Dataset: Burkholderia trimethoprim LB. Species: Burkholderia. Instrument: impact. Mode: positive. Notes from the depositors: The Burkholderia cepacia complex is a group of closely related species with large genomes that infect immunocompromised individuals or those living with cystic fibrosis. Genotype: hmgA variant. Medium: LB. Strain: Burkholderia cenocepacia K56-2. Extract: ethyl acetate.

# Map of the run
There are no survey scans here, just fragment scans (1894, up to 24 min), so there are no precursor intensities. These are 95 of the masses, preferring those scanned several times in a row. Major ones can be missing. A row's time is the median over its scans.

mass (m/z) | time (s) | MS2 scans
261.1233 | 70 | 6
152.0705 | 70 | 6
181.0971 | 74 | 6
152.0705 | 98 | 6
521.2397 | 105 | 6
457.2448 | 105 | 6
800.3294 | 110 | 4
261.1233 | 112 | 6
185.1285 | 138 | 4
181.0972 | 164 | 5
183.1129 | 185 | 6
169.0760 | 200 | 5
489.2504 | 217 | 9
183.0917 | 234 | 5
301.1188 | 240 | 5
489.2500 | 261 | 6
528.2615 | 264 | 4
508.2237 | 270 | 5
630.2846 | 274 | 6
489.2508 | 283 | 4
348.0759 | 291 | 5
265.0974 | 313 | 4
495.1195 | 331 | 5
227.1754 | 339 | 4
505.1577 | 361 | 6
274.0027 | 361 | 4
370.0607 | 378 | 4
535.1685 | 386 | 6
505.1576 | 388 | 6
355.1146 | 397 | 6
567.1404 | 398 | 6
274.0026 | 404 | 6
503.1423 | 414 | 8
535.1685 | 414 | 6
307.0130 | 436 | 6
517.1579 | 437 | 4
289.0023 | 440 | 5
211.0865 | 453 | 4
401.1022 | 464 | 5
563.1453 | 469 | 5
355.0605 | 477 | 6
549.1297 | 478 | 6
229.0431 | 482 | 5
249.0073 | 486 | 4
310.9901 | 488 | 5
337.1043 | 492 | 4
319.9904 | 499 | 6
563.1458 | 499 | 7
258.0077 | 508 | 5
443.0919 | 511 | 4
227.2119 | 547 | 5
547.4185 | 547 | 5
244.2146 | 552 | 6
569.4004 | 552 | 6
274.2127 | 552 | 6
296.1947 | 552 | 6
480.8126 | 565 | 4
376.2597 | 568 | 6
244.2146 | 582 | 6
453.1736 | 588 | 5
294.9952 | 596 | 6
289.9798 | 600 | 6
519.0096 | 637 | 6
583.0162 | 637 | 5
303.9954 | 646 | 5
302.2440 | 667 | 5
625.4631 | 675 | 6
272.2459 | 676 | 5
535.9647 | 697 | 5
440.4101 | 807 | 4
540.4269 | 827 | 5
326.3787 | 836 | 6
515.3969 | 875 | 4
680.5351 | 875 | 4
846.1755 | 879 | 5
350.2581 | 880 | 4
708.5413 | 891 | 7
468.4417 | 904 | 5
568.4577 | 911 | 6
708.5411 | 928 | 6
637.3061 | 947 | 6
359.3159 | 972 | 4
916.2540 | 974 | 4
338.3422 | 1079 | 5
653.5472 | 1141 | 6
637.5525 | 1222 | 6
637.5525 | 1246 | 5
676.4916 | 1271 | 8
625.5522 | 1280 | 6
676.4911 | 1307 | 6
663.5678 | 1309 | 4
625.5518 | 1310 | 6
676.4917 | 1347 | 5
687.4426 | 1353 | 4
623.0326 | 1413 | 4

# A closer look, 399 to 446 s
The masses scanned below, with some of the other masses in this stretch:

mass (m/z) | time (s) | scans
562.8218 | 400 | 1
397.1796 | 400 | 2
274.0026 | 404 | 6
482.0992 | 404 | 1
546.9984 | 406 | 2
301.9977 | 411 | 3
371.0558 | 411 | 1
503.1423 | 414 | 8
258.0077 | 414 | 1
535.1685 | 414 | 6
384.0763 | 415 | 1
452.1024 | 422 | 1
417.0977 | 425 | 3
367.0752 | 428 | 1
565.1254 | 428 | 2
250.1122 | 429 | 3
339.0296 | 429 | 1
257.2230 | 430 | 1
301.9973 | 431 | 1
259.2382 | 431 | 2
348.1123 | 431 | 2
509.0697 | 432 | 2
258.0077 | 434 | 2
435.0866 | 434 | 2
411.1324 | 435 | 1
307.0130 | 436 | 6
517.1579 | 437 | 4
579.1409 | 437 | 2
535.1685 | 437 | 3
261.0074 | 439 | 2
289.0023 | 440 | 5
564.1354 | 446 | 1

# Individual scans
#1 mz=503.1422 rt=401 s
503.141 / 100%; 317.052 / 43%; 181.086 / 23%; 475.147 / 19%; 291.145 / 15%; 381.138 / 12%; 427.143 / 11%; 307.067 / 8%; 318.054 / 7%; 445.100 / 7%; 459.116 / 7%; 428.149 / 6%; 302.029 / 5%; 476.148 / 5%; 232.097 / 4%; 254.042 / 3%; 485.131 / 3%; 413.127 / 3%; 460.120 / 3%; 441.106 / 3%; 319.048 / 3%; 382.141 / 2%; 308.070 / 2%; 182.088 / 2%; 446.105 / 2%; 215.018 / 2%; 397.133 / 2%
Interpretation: Ion C23H27N4O5S2+, likely [M+H]+ of C23H26N4O5S2; structure open. Estimated probability 0.71.
Annotated peaks: 181.086 C10H13O3+; 232.097 C13H14NO3+; 254.042 C10H12N3OS2+; 291.145 C14H19N4O3+; 317.052 C14H13N4OS2+; 381.138 C20H21N4O2S+; 397.133 C20H21N4O3S+; 413.127 C20H21N4O4S+ (loss of C3H6OS); 427.143 C21H23N4O4S+ (loss of C2H4OS); 445.100 C20H21N4O4S2+ (loss of C3H6O); 459.116 C21H23N4O4S2+ (loss of C2H4O); 475.147 C22H27N4O4S2+ (loss of CO); 485.131 C23H25N4O4S2+ (loss of H2O); 503.141 C23H27N4O5S2+ (precursor)

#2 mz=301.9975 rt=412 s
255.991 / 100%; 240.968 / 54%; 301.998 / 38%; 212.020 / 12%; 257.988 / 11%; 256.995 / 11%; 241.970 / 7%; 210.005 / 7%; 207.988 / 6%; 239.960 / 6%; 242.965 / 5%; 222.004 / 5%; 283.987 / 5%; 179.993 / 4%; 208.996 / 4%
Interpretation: Likely metal adduct ion. Estimated probability 0.57.

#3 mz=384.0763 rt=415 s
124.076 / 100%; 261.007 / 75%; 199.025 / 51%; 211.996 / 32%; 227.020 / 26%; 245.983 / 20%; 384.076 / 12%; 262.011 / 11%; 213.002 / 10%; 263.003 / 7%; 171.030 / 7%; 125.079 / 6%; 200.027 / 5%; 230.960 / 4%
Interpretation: Fragments with one fitting formula: 124.076 C7H10NO+.

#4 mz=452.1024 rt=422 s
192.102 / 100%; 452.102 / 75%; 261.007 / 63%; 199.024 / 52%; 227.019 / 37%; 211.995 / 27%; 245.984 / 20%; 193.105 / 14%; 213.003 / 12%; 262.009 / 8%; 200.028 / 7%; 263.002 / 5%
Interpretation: No annotation.

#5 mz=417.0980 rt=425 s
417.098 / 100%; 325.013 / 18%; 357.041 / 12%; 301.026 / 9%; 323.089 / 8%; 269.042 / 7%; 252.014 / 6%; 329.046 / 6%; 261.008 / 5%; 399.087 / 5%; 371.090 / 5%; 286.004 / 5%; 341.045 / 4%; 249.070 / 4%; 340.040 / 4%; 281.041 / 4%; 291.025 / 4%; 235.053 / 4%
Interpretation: Losses from the precursor: H2O to 399.087.

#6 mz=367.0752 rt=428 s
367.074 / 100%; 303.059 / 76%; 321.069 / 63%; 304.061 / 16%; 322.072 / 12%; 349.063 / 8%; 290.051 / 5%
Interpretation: Ion C19H15N2O4S+, likely [M+H]+ of C19H14N2O4S; structure open. Estimated probability 0.82.
Annotated peaks: 303.059 C18H11N2OS+ (loss of CH2O2 + H2O); 321.069 C18H13N2O2S+ (loss of CH2O2); 349.063 C19H13N2O3S+ (loss of H2O); 367.074 C19H15N2O4S+ (precursor)

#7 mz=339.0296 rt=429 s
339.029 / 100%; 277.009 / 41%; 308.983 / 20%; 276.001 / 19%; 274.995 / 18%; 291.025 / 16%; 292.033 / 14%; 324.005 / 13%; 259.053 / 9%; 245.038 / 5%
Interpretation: Losses from the precursor: CH4S to 291.025. Formula candidates: C16H12NaO5S+ 0.17.

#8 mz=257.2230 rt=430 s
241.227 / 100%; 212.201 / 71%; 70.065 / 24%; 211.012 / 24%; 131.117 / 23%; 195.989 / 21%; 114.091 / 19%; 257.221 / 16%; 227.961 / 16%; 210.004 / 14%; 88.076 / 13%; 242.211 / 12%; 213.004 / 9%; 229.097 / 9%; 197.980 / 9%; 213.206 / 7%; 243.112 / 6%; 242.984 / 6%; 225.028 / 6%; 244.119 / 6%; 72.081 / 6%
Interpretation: Losses from the precursor: CH3NO to 212.201. Fragments with one fitting formula: 131.117 C6H15N2O+, 114.091 C6H12NO+, 88.076 C4H10NO+, 72.081 C4H10N+, 70.065 C4H8N+. Possible markers: 70.065 (proline immonium). Formula candidates: C14H29N2O2+ 0.28.

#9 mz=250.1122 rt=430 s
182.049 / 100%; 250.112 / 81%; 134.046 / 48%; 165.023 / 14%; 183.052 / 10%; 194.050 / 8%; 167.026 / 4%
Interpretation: Ion C11H16N5S+, likely [M+H]+ of C11H15N5S; structure open. Estimated probability 0.98. Likely class: Imidazopyrimidines.
Ranked candidates for C11H15N5S [M+H]+: N-(3-methylbut-2-enyl)-2-methylsulfanyl-7H-purin-6-amine, CSc1nc(NCC=C(C)C)c2[nH]cnc2n1 (34%); not listed (66%)
Annotated peaks: 134.046 C5H4N5+; 165.023 C6H5N4S+ (loss of C5H11N); 182.049 C6H8N5S+ (loss of C5H8); 194.050 C7H8N5S+ (loss of C4H8); 250.112 C11H16N5S+ (precursor)

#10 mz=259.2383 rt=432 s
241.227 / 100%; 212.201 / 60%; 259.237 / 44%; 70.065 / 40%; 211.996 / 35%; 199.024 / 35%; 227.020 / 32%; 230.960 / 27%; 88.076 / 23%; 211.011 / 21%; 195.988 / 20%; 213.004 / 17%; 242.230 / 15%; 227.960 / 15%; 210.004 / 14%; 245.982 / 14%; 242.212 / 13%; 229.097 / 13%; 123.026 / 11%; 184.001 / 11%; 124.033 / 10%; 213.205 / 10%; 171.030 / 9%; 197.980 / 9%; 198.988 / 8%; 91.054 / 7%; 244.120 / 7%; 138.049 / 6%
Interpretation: Ion C14H31N2O2+, likely [M+H]+ of C14H30N2O2; structure open.

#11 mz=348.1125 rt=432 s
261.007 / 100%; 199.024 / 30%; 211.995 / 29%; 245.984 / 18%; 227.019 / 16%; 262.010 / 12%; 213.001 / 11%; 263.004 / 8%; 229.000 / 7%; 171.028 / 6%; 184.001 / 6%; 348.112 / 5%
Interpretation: Unknown.

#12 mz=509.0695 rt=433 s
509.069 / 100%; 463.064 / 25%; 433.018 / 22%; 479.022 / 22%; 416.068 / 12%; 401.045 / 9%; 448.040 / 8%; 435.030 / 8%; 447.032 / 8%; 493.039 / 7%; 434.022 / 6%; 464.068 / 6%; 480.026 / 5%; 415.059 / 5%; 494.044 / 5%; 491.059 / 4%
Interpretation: Losses from the precursor: H2O to 491.059, CH2O2 to 463.064.

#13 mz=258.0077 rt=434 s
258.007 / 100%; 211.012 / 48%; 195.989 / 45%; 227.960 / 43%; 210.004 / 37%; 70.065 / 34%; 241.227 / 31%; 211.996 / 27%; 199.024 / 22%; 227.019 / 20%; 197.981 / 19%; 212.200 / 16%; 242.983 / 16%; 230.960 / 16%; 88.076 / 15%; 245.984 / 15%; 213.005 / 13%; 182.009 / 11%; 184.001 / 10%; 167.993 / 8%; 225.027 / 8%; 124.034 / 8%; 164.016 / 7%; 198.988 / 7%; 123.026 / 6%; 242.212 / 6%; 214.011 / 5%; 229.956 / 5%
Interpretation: Best ion formula, uncertain: C10H12NOS3+. Estimated probability 0.69.
Annotated peaks: 70.065 C4H8N+; 123.026 C7H7S+; 124.034 C7H8S+•; 164.016 C8H6NOS+ (loss of C2H6S2); 167.993 C7H6NS2+ (loss of C3H6OS); 182.009 C8H8NS2+ (loss of C2H4OS); 184.001 C8H8OS2+•; 195.989 C8H6NOS2+ (loss of C2H6S); 199.024 C9H11OS2+ (loss of CHNS); 210.004 C9H8NOS2+ (loss of CH4S); 211.012 C9H9NOS2+•; 225.027 C10H11NOS2+•; 227.960 C8H6NOS3+ (loss of C2H6); 242.983 C9H9NOS3+•; 258.007 C10H12NOS3+ (precursor)

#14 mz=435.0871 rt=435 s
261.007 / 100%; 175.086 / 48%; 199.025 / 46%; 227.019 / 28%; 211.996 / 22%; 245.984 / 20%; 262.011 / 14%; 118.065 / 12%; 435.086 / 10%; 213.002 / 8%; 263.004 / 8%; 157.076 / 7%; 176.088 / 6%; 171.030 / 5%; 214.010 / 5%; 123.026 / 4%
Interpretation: Fragments with one fitting formula: 157.076 C10H9N2+, 118.065 C8H8N+.

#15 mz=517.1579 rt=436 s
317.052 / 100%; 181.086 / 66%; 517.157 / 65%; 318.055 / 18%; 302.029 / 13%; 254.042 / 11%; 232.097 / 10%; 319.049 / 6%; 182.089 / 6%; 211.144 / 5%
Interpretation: Ion C24H29N4O5S2+, likely [M+H]+ of C24H28N4O5S2; structure open. Estimated probability 0.70.
Annotated peaks: 181.086 C10H13O3+; 211.144 C11H19N2O2+; 232.097 C13H14NO3+; 254.042 C10H12N3OS2+; 302.029 C13H10N4OS2+•; 317.052 C14H13N4OS2+; 319.049 C13H11N4O4S+; 517.157 C24H29N4O5S2+ (precursor)

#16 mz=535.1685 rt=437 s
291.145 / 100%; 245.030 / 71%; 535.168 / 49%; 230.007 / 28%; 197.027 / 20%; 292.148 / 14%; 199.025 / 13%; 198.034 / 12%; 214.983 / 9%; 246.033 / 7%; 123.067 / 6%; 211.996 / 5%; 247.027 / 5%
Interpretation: Best ion formula, uncertain: C24H31N4O6S2+. This ion alone may not settle the call. Estimated probability 0.75.
Annotated peaks: 123.067 C5H7N4+; 197.027 C9H9O3S+; 211.996 C3H6N3O6S+; 214.983 C8H7O3S2+; 247.027 C9H11O6S+; 535.168 C24H31N4O6S2+ (precursor)

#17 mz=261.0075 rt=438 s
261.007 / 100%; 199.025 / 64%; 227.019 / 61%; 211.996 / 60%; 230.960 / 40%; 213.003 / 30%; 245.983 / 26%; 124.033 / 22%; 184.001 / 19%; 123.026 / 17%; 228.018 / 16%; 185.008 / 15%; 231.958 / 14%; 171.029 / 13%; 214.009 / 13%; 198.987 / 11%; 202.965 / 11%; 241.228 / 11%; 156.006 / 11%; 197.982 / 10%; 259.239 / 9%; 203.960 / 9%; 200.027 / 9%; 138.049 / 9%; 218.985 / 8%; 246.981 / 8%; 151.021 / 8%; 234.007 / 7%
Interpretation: Losses from the precursor: H2S to 227.019.

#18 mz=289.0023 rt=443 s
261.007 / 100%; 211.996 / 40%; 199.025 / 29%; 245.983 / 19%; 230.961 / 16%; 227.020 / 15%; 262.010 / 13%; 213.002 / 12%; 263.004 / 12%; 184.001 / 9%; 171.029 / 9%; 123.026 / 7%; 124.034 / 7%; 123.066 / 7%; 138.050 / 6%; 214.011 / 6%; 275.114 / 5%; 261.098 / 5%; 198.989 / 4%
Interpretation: Ion C11H13O3S3+, likely [M+H]+ of C11H12O3S3; structure open. Estimated probability 0.84.
Ranked candidates for C11H14O4S3 [M+H-H2O]+: CSc1c(O)c(SC)c(SC)c(O)c1CC(=O)O (11%); not listed (89%)
Annotated peaks: 123.026 C7H7S+; 171.029 C8H11S2+; 198.989 C8H7O2S2+ (loss of C3H6OS); 199.025 C9H11OS2+ (loss of C2H2O2S); 211.996 C9H8O2S2+•; 227.020 C10H11O2S2+ (loss of CH2OS); 230.961 C8H7O2S3+ (loss of C3H6O); 245.983 C9H10O2S3+•; 261.007 C10H13O2S3+ (loss of CO)

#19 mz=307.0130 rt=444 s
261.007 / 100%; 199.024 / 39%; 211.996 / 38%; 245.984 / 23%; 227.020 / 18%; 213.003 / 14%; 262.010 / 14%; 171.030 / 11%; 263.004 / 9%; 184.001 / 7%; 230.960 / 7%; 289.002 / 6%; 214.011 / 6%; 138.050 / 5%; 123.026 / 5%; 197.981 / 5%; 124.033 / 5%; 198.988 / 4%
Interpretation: [M+H]+ of C11H14O4S3; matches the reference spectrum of CSc1c(O)c(SC)c(SC)c(O)c1CC(=O)O.
Annotated peaks: 171.030 C8H11S2+; 199.024 C9H11OS2+; 211.996 C9H8O2S2+•; 213.003 C9H9O2S2+ (loss of C2H6O2S); 227.020 C10H11O2S2+ (loss of CH4O2S); 230.960 C8H7O2S3+ (loss of C3H8O2); 245.984 C9H10O2S3+•; 261.007 C10H13O2S3+ (loss of CH2O2); 289.002 C11H13O3S3+ (loss of H2O)

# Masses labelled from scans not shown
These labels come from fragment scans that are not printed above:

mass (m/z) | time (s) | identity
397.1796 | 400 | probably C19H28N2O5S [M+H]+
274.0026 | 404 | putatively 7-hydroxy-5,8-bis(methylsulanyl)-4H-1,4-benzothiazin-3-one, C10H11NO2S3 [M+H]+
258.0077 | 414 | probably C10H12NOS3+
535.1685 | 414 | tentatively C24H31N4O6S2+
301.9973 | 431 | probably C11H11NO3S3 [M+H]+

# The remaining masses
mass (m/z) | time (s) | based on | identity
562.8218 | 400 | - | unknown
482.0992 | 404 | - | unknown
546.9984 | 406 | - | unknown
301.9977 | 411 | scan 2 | probably a metal adduct ion
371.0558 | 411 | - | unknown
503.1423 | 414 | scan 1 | probably C23H26N4O5S2 [M+H]+
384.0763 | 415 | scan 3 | unknown
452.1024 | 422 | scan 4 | unknown
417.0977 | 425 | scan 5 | unknown
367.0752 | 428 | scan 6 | probably C19H14N2O4S [M+H]+
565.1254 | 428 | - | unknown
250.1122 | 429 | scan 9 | probably C11H15N5S [M+H]+
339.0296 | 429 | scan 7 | unknown
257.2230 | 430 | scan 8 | unknown
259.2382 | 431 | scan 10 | probably C14H30N2O2 [M+H]+
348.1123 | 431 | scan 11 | unknown
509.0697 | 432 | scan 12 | unknown
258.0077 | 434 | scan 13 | tentatively C10H12NOS3+
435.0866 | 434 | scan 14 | unknown
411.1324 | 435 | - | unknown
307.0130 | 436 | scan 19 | putatively CSc1c(O)c(SC)c(SC)c(O)c1CC(=O)O, C11H14O4S3 [M+H]+
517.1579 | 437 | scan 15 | probably C24H28N4O5S2 [M+H]+
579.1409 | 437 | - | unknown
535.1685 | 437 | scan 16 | tentatively C24H31N4O6S2+
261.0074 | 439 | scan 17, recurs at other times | unknown (perhaps background, or a peak's tail)
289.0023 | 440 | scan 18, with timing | probably [M+H-H2O]+ of the molecule that gives 307.0130 (putatively CSc1c(O)c(SC)c(SC)c(O)c1CC(=O)O)
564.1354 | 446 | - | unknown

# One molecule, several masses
- At 436 s, 2 masses probably come from one molecule, putatively CSc1c(O)c(SC)c(SC)c(O)c1CC(=O)O (C11H14O4S3): 307.0130 [M+H]+ and 289.0023 [M+H-H2O]+.